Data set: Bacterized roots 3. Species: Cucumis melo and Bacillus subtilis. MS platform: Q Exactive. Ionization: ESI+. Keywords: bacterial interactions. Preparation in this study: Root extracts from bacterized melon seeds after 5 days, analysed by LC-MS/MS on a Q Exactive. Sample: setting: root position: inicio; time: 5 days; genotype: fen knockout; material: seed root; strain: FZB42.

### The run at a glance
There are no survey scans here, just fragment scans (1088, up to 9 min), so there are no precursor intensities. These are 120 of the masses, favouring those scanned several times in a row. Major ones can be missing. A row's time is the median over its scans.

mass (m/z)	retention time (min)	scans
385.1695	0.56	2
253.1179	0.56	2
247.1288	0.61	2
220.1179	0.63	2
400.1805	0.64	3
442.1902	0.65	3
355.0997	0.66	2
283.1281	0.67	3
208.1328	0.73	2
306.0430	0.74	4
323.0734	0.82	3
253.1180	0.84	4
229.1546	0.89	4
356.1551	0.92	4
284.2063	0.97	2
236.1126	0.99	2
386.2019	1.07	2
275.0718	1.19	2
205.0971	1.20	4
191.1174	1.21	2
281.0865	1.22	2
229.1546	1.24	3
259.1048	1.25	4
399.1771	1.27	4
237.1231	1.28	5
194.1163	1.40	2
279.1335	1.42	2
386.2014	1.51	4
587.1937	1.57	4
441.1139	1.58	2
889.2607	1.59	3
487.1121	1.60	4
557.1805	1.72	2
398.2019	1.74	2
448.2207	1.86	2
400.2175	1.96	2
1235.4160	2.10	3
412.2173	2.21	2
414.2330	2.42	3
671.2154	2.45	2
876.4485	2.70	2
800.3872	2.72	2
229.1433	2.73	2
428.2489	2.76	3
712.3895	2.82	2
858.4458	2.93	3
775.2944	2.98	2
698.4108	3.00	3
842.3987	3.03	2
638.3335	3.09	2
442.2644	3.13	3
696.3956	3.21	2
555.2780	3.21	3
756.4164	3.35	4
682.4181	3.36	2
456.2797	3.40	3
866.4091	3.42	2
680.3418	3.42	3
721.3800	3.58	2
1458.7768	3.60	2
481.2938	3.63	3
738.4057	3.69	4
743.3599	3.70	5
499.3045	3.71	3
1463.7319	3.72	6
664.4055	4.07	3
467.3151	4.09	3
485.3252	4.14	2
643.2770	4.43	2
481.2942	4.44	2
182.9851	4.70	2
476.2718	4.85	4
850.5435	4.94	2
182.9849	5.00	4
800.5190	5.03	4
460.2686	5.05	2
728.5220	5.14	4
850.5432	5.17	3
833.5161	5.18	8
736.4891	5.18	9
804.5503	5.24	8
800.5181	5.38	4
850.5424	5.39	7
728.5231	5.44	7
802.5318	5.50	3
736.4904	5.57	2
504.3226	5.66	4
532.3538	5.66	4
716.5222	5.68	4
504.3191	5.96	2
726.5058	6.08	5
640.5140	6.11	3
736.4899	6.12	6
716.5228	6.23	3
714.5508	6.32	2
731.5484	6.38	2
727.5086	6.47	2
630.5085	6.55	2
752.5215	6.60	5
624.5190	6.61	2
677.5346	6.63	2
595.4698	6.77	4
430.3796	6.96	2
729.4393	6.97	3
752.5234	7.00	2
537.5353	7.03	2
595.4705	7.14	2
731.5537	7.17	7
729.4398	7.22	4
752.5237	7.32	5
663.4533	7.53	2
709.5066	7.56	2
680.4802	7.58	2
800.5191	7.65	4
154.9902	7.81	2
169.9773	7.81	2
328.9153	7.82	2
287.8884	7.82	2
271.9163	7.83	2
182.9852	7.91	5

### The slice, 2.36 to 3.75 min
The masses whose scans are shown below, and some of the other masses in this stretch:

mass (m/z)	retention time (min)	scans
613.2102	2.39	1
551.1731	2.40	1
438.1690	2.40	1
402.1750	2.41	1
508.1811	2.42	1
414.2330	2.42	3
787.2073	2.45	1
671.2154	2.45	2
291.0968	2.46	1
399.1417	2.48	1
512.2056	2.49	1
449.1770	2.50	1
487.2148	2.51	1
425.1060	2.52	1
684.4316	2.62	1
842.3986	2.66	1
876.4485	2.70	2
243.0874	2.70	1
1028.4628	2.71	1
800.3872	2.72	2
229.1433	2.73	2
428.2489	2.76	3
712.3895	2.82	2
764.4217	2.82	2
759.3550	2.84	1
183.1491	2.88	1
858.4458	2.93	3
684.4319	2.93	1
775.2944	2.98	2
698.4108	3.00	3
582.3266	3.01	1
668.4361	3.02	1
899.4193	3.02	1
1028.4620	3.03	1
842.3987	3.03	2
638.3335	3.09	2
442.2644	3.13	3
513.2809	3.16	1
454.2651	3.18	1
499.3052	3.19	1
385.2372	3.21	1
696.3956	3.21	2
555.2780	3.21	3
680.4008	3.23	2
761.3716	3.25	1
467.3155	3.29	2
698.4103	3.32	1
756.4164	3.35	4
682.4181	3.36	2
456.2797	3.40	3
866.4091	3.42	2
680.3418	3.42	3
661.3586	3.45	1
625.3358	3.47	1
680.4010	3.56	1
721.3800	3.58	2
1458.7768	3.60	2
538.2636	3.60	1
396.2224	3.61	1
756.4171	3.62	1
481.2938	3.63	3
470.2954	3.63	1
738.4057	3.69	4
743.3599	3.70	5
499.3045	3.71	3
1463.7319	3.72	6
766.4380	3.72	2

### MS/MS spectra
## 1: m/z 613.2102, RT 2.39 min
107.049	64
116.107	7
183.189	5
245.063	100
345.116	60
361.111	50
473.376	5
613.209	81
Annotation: Ion formula probably C26H38NaO15+. Estimated probability 0.56.
Peak formulas, by exact mass:
107.049: C7H7O+
245.063: C8H14NaO7+
345.116: C13H22NaO9+
613.209: precursor

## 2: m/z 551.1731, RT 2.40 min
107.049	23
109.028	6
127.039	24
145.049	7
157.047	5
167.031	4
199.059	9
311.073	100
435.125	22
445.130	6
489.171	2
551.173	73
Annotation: Likely formula C24H32O13 ([M+Na]+, ion C24H32NaO13+). Estimated probability 0.88.
Peak formulas, by exact mass:
107.049: C7H7O+
109.028: C6H5O2+
127.039: C6H7O3+
145.049: C6H9O4+
157.047: C5H10NaO4+
199.059: C9H11O5+
311.073: C12H16NaO8+
435.125: C19H24NaO10+
445.130: C17H26NaO12+
551.173: precursor

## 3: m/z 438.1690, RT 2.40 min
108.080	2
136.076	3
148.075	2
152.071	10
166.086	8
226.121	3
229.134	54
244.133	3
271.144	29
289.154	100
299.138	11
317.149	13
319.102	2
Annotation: Low-mass fragments fit 152.071 C8H10NO2+. Formula candidates: C20H28N3O6S+, score 0.42.

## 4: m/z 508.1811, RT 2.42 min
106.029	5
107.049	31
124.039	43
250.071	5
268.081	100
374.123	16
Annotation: Likely formula C24H29NO11 ([M+H]+, ion C24H30NO11+). Estimated probability 0.85.
Peak formulas, by exact mass:
106.029: C6H4NO+
107.049: C7H7O+
124.039: C6H6NO2+
250.071: C12H12NO5+
268.081: C12H14NO6+
374.123: C19H20NO7+

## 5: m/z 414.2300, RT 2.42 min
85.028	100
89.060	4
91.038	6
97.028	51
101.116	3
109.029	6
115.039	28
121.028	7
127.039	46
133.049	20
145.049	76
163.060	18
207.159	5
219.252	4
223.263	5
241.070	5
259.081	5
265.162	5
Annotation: Formula candidates: C21H36NO5S+, score 0.80. If right, neutral C21H35NO5S, [M+H]+. If C21H36NO5S+: peaks explained: 265.162 C16H25OS+, 207.159 C10H23O4+, 163.060 C6H11O5+, 145.049 C6H9O4+, 133.049 C5H9O4+, 127.039 C6H7O3+, 121.028 C7H5O2+, 115.039 C5H7O3+, 109.029 C6H5O2+, 97.028 C5H5O2+, 91.038 C3H7O3+, 85.028 C4H5O2+.

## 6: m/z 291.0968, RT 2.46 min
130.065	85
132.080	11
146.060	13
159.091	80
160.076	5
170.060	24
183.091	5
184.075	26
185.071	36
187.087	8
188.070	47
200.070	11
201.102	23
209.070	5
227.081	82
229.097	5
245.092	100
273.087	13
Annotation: Tentatively Malonyltryptophan, O=C(O)CC(=O)NC(Cc1c[nH]c2ccccc12)C(=O)O (C14H14N2O5, [M+H]+). Estimated probability 0.68. Class: Carboxylic acids and derivatives.
Candidates for C14H14N2O5 [M+H]+, with the chance of each:
0.68 Malonyltryptophan, O=C(O)CC(=O)NC(Cc1c[nH]c2ccccc12)C(=O)O
0.32 none of these
Peak formulas, by exact mass:
130.065: C9H8N+
132.080: C9H10N+
146.060: C9H8NO+
159.091: C10H11N2+
160.076: C10H10NO+
170.060: C11H8NO+
183.091: C12H11N2+
184.075: C12H10NO+
185.071: C11H9N2O+
187.087: C11H11N2O+
188.070: C11H10NO2+
200.070: C12H10NO2+ loss of C2H5NO3
201.102: C12H13N2O+ loss of C2H2O4
209.070: C13H9N2O+
227.081: C13H11N2O2+ loss of CH2O2 + H2O
229.097: C13H13N2O2+ loss of CH2O3
245.092: C13H13N2O3+ loss of CH2O2
273.087: C14H13N2O4+ loss of H2O

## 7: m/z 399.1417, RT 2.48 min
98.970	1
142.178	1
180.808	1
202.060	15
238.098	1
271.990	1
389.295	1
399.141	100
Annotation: Ion formula probably C20H24NaO7+. A better scan would help confirm this. Estimated probability 0.77.
Peak formulas, by exact mass:
202.060: C10H11NaO3+•
399.141: precursor

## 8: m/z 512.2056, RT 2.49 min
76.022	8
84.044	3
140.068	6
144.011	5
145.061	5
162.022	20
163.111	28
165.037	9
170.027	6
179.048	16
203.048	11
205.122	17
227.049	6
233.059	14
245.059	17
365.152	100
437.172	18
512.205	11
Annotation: Likely formula C23H33N3O8S ([M+H]+, ion C23H34N3O8S+). Estimated probability 0.77.
Candidates for C23H33N3O8S [M+H]+, with the chance of each:
0.15 CCCC(SCC(NC(=O)CCC(N)C(=O)O)C(=O)NCC(=O)O)C1(C)OC(=O)C2=C1CCC=C2
0.05 CC(C)(C)c1ccc(C(CC(=O)O)SCC(NC(=O)CCC(N)C(=O)O)C(=O)NCC(=O)O)cc1 (in silico)
0.80 none of these
Peak formulas, by exact mass:
76.022: C2H6NS+
144.011: C5H6NO2S+
145.061: C5H9N2O3+
162.022: C5H8NO3S+
163.111: C11H15O+
165.037: C9H9OS+
170.027: C7H8NO2S+
205.122: C13H17O2+
365.152: C18H25N2O4S+
437.172: C21H29N2O6S+ loss of C2H5NO2
512.205: precursor

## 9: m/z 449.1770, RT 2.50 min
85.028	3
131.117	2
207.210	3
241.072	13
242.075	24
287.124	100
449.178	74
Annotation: Neutral losses: C6H10O5 to 287.124. Formula candidates: C19H33N2O6S2+, score 0.52. If right, neutral C19H32N2O6S2, [M+H]+.

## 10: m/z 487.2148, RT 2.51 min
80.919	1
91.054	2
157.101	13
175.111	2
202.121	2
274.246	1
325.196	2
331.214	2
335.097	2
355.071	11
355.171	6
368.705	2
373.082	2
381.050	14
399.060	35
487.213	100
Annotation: Ion formula probably C21H36NaO11+. This ion alone may not settle the call.

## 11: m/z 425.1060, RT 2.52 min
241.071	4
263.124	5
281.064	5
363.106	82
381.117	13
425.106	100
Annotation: Neutral losses: CO2 to 381.117. Formula candidates: C13H22N4O10P+, score 0.58. If right, neutral C13H21N4O10P, [M+H]+. If C13H22N4O10P+: peaks explained: 381.117 C12H22N4O8P+, 363.106 C12H20N4O7P+, 281.064 C7H14N4O6P+, 263.124 C10H19N2O6+, 241.071 C12H9N4O2+.

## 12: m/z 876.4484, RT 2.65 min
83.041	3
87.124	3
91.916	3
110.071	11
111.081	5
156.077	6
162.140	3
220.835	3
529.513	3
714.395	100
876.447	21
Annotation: Neutral losses: C6H10O5 to 714.395. Low-mass fragments fit 156.077 C6H10N3O2+, 110.071 C5H8N3+.

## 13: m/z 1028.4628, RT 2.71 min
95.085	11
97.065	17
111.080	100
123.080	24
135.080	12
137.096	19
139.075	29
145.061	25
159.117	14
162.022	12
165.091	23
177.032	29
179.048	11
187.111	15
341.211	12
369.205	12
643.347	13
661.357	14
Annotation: Low-mass fragments fit 159.117 C12H15+, 145.061 C5H9N2O3+, 137.096 C9H13O+, 135.080 C9H11O+, 123.080 C8H11O+, 111.080 C7H11O+, 97.065 C6H9O+, 95.085 C7H11+.

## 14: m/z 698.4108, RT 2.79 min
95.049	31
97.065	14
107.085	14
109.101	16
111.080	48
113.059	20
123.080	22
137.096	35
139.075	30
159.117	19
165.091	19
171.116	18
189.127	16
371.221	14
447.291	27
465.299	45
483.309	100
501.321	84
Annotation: The ion is C36H60NO12+. Estimated probability 0.95.
Peak formulas, by exact mass:
95.049: C6H7O+
97.065: C6H9O+
107.085: C8H11+
109.101: C8H13+
111.080: C7H11O+
113.059: C6H9O2+
123.080: C8H11O+
137.096: C9H13O+
139.075: C8H11O2+
159.117: C12H15+
165.091: C10H13O2+
171.116: C13H15+
189.127: C13H17O+
371.221: C23H31O4+
501.321: C30H45O6+

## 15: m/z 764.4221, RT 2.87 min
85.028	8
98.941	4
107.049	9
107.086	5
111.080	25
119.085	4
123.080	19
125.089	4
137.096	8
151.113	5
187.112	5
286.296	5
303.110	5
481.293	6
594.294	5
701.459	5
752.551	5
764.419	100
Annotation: Low-mass fragments fit 137.096 C9H13O+, 123.080 C8H11O+, 119.085 C9H11+, 111.080 C7H11O+, 107.049 C7H7O+, 85.028 C4H5O2+.

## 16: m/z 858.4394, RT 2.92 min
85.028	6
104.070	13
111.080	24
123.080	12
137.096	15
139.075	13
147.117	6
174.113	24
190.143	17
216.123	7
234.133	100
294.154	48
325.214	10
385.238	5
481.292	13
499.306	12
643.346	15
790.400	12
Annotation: Low-mass fragments fit 174.113 C8H16NO3+, 137.096 C9H13O+, 123.080 C8H11O+, 111.080 C7H11O+, 104.070 C4H10NO2+, 85.028 C4H5O2+.

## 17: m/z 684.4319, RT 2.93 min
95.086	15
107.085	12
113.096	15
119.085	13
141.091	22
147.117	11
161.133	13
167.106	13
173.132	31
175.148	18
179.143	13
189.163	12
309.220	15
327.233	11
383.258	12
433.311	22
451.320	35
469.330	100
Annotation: Likely formula C36H58O11 ([M+NH4]+, ion C36H62NO11+). Estimated probability 0.96.
Peak formulas, by exact mass:
95.086: C7H11+
107.085: C8H11+
113.096: C7H13O+
119.085: C9H11+
141.091: C8H13O2+
147.117: C11H15+
161.133: C12H17+
167.106: C10H15O2+
173.132: C13H17+
175.148: C13H19+
179.143: C12H19O+
189.163: C14H21+
309.220: C22H29O+

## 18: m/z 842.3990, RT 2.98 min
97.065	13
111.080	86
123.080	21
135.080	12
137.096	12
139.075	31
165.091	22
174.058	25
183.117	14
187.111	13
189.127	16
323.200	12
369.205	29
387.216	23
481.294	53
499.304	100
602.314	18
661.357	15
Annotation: Ion formula probably C41H64NO15S+. Estimated probability 0.69.
Peak formulas, by exact mass:
97.065: C6H9O+
111.080: C7H11O+
123.080: C8H11O+
135.080: C9H11O+
137.096: C9H13O+
139.075: C8H11O2+
165.091: C10H13O2+
174.058: C7H12NO2S+
183.117: C14H15+
187.111: C13H15O+
189.127: C13H17O+
323.200: C22H27O2+
369.205: C23H29O4+
387.216: C23H31O5+
481.294: C30H41O5+
499.304: C30H43O6+

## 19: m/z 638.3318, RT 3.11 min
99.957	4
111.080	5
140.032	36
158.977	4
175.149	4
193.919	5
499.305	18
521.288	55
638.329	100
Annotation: Low-mass fragments fit 111.080 C7H11O+. Formula candidates: C36H48NO9+, score 0.43.

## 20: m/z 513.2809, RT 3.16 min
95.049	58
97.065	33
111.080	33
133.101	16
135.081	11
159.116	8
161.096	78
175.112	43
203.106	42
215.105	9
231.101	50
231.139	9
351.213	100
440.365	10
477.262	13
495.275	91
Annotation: Low-mass fragments fit 135.081 C9H11O+, 133.101 C10H13+, 111.080 C7H11O+, 97.065 C6H9O+, 95.049 C6H7O+.

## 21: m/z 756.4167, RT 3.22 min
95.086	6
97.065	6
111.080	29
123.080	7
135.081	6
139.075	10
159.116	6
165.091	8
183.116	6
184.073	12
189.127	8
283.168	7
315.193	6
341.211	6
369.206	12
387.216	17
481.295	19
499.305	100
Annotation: Likely formula C38H58O14 ([M+NH4]+, ion C38H62NO14+). Estimated probability 0.72. Class: Steroids and steroid derivatives.
Candidates for C38H58O14 [M+NH4]+, with the chance of each:
0.10 CC(=O)OC(C)(C)C=CC(=O)C(C)(O)C1C(O)CC2(C)C3C(O)C=C4C(CC(OC5OC(CO)C(O)C(O)C5O)C(O)C4(C)C)C3(C)C(=O)CC12C (in silico)
0.90 none of these
Peak formulas, by exact mass:
95.086: C7H11+
97.065: C6H9O+
111.080: C7H11O+
123.080: C8H11O+
135.081: C9H11O+
139.075: C8H11O2+
159.116: C12H15+
165.091: C10H13O2+
183.116: C14H15+
189.127: C13H17O+
283.168: C19H23O2+
341.211: C22H29O3+
369.206: C23H29O4+
387.216: C23H31O5+
499.305: C30H43O6+

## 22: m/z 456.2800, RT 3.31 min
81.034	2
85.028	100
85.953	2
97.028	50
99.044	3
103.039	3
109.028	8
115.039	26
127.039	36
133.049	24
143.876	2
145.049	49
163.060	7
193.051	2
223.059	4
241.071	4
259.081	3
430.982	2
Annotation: [M+NH4]+ of C20H38O10; a weak lead is CCCCCCCCOC1OC(COC2OC(C)C(O)C(O)C2O)C(O)C(O)C1O or something close to it. Estimated probability 0.52.
Peak formulas, by exact mass:
85.028: C4H5O2+
97.028: C5H5O2+
109.028: C6H5O2+
115.039: C5H7O3+
127.039: C6H7O3+
133.049: C5H9O4+
145.049: C6H9O4+
163.060: C6H11O5+

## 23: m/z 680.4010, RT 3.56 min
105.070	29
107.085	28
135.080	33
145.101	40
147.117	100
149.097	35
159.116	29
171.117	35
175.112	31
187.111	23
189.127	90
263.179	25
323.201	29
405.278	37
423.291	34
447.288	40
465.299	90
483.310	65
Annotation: Likely formula C36H54O11 ([M+NH4]+, ion C36H58NO11+). Estimated probability 0.92.
Peak formulas, by exact mass:
105.070: C8H9+
107.085: C8H11+
135.080: C9H11O+
145.101: C11H13+
147.117: C11H15+
149.097: C10H13O+
159.116: C12H15+
171.117: C13H15+
175.112: C12H15O+
187.111: C13H15O+
189.127: C13H17O+
263.179: C20H23+
323.201: C22H27O2+
483.310: C30H43O5+

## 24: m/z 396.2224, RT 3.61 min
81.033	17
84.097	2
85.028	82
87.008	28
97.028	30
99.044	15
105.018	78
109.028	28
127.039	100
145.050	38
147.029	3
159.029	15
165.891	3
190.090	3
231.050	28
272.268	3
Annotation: Likely formula C17H30O9 ([M+NH4]+, ion C17H34NO9+). Estimated probability 1.00.
Candidates for C17H30O9 [M+NH4]+, with the chance of each:
0.17 CCCCCCCCOC1OC(COC(=O)CC(=O)O)C(O)C(O)C1O (in silico)
0.83 none of these
Peak formulas, by exact mass:
81.033: C5H5O+
85.028: C4H5O2+
87.008: C3H3O3+
97.028: C5H5O2+
99.044: C5H7O2+
105.018: C3H5O4+
109.028: C6H5O2+
127.039: C6H7O3+
145.050: C6H9O4+
159.029: C6H7O5+

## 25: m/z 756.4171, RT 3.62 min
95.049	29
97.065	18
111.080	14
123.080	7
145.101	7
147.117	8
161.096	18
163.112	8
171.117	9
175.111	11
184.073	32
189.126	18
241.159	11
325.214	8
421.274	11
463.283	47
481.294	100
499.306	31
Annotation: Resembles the [M+NH4]+ spectrum of Cucurbitacin B 2-O-beta-D-glucoside (CC(=O)OC(C)(C)C=CC(=O)C(C)(O)C1C(O)CC2(C)C3CC=C4C(CC(OC5OC(CO)C(O)C(O)C5O)C(=O)C4(C)C)C3(C)C(=O)CC12C, m/z 738.4059); the precursor differs by +H2O. That gives C38H62NO14+. The scaffold is a hypothesis.
Peak formulas, by exact mass:
95.049: C6H7O+
97.065: C6H9O+
111.080: C7H11O+
123.080: C8H11O+
145.101: C11H13+
147.117: C11H15+
161.096: C11H13O+
163.112: C11H15O+
171.117: C13H15+
175.111: C12H15O+
189.126: C13H17O+
241.159: C17H21O+
325.214: C22H29O2+
499.306: C30H43O6+

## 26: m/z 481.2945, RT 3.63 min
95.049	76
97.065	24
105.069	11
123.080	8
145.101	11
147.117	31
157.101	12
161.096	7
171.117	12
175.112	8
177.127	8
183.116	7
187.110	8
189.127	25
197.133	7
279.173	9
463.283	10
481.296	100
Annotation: The ion is C30H41O5+. Estimated probability 1.00.
Peak formulas, by exact mass:
95.049: C6H7O+
97.065: C6H9O+
105.069: C8H9+
123.080: C8H11O+
145.101: C11H13+
147.117: C11H15+
157.101: C12H13+
161.096: C11H13O+
171.117: C13H15+
175.112: C12H15O+
177.127: C12H17O+
183.116: C14H15+
189.127: C13H17O+
197.133: C15H17+
279.173: C20H23O+
463.283: C30H39O4+ loss of H2O
481.296: precursor

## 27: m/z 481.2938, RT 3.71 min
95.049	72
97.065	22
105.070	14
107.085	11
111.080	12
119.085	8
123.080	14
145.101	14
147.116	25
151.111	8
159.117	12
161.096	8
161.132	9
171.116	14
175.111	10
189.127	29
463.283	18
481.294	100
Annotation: The ion is C30H41O5+. Estimated probability 1.00. Class: Steroids and steroid derivatives.
Peak formulas, by exact mass:
95.049: C6H7O+
97.065: C6H9O+
105.070: C8H9+
107.085: C8H11+
111.080: C7H11O+
119.085: C9H11+
123.080: C8H11O+
145.101: C11H13+
147.116: C11H15+
151.111: C10H15O+
159.117: C12H15+
161.096: C11H13O+
161.132: C12H17+
171.116: C13H15+
175.111: C12H15O+
189.127: C13H17O+
463.283: C30H39O4+ loss of H2O
481.294: precursor

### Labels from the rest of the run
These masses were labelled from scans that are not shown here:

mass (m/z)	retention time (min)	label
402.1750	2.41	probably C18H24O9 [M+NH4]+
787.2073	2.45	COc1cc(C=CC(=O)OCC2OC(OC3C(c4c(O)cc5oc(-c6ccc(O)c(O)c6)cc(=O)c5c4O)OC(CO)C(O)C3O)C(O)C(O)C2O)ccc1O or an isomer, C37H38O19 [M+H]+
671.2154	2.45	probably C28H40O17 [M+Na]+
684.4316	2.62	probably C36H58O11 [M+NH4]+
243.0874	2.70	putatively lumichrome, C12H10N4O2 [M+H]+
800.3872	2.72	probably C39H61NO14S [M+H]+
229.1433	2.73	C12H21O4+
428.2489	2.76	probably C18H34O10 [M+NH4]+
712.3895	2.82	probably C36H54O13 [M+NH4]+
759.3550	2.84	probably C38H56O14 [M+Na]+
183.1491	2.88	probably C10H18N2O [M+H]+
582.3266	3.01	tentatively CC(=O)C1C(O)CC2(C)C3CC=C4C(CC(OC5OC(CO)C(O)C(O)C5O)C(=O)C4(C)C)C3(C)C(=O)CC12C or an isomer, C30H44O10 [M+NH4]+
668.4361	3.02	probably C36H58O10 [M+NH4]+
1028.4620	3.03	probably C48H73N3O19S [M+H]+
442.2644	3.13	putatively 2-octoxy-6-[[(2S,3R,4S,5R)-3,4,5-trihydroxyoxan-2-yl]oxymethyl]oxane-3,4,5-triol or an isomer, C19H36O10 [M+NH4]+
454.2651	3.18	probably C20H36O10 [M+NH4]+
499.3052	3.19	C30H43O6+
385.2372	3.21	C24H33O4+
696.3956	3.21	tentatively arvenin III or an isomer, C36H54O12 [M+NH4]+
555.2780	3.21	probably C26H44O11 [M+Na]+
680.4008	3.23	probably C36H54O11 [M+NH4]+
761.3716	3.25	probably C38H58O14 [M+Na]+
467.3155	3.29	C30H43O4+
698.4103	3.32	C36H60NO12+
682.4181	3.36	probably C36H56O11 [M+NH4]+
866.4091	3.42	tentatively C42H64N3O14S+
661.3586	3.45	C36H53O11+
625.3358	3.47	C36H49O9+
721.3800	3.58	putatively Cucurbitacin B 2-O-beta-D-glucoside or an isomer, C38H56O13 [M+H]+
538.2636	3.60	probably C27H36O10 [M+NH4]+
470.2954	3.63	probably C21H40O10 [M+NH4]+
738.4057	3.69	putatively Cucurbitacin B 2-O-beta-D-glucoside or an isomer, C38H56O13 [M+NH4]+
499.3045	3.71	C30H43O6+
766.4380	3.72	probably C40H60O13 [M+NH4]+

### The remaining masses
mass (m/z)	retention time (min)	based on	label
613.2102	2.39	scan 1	tentatively C26H38NaO15+
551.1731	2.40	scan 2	probably C24H32O13 [M+Na]+
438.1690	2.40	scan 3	not assigned
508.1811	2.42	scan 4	probably C24H29NO11 [M+H]+
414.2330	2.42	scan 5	not assigned
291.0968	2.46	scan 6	tentatively Malonyltryptophan, C14H14N2O5 [M+H]+
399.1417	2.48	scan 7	tentatively C20H24NaO7+
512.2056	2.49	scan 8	probably C23H33N3O8S [M+H]+
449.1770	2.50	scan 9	not assigned
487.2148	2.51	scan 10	tentatively C21H36NaO11+
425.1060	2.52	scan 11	not assigned
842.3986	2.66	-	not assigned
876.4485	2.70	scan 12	not assigned
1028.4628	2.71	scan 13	not assigned
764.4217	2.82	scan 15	not assigned
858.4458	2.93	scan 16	not assigned
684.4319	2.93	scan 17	probably C36H58O11 [M+NH4]+
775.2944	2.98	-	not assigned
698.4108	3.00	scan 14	C36H60NO12+
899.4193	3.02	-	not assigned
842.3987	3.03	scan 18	tentatively C41H64NO15S+
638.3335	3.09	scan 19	not assigned
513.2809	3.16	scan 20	not assigned
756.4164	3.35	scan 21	probably C38H58O14 [M+NH4]+
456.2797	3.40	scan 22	tentatively CCCCCCCCOC1OC(COC2OC(C)C(O)C(O)C2O)C(O)C(O)C1O or an isomer, C20H38O10 [M+NH4]+
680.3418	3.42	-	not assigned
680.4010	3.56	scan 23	probably C36H54O11 [M+NH4]+
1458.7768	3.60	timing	probably [2M+NH4]+ of the molecule that gives 721.3800 (putatively Cucurbitacin B 2-O-beta-D-glucoside or an isomer)
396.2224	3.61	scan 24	probably C17H30O9 [M+NH4]+
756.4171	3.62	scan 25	C38H62NO14+
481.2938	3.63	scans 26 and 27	C30H41O5+
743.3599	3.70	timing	probably [M+Na]+ of the molecule that gives 738.4057 (putatively Cucurbitacin B 2-O-beta-D-glucoside or an isomer)
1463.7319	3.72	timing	probably [2M+Na]+ of the molecule that gives 738.4057 (putatively Cucurbitacin B 2-O-beta-D-glucoside or an isomer)

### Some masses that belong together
- At 3.58 min, 2 masses probably come from one molecule, putatively Cucurbitacin B 2-O-beta-D-glucoside or an isomer (C38H56O13): 721.3800 [M+H]+ and 1458.7768 [2M+NH4]+.
- At 3.69 min, 3 masses probably come from one molecule, putatively Cucurbitacin B 2-O-beta-D-glucoside or an isomer (C38H56O13): 738.4057 [M+NH4]+, 743.3599 [M+Na]+ and 1463.7319 [2M+Na]+.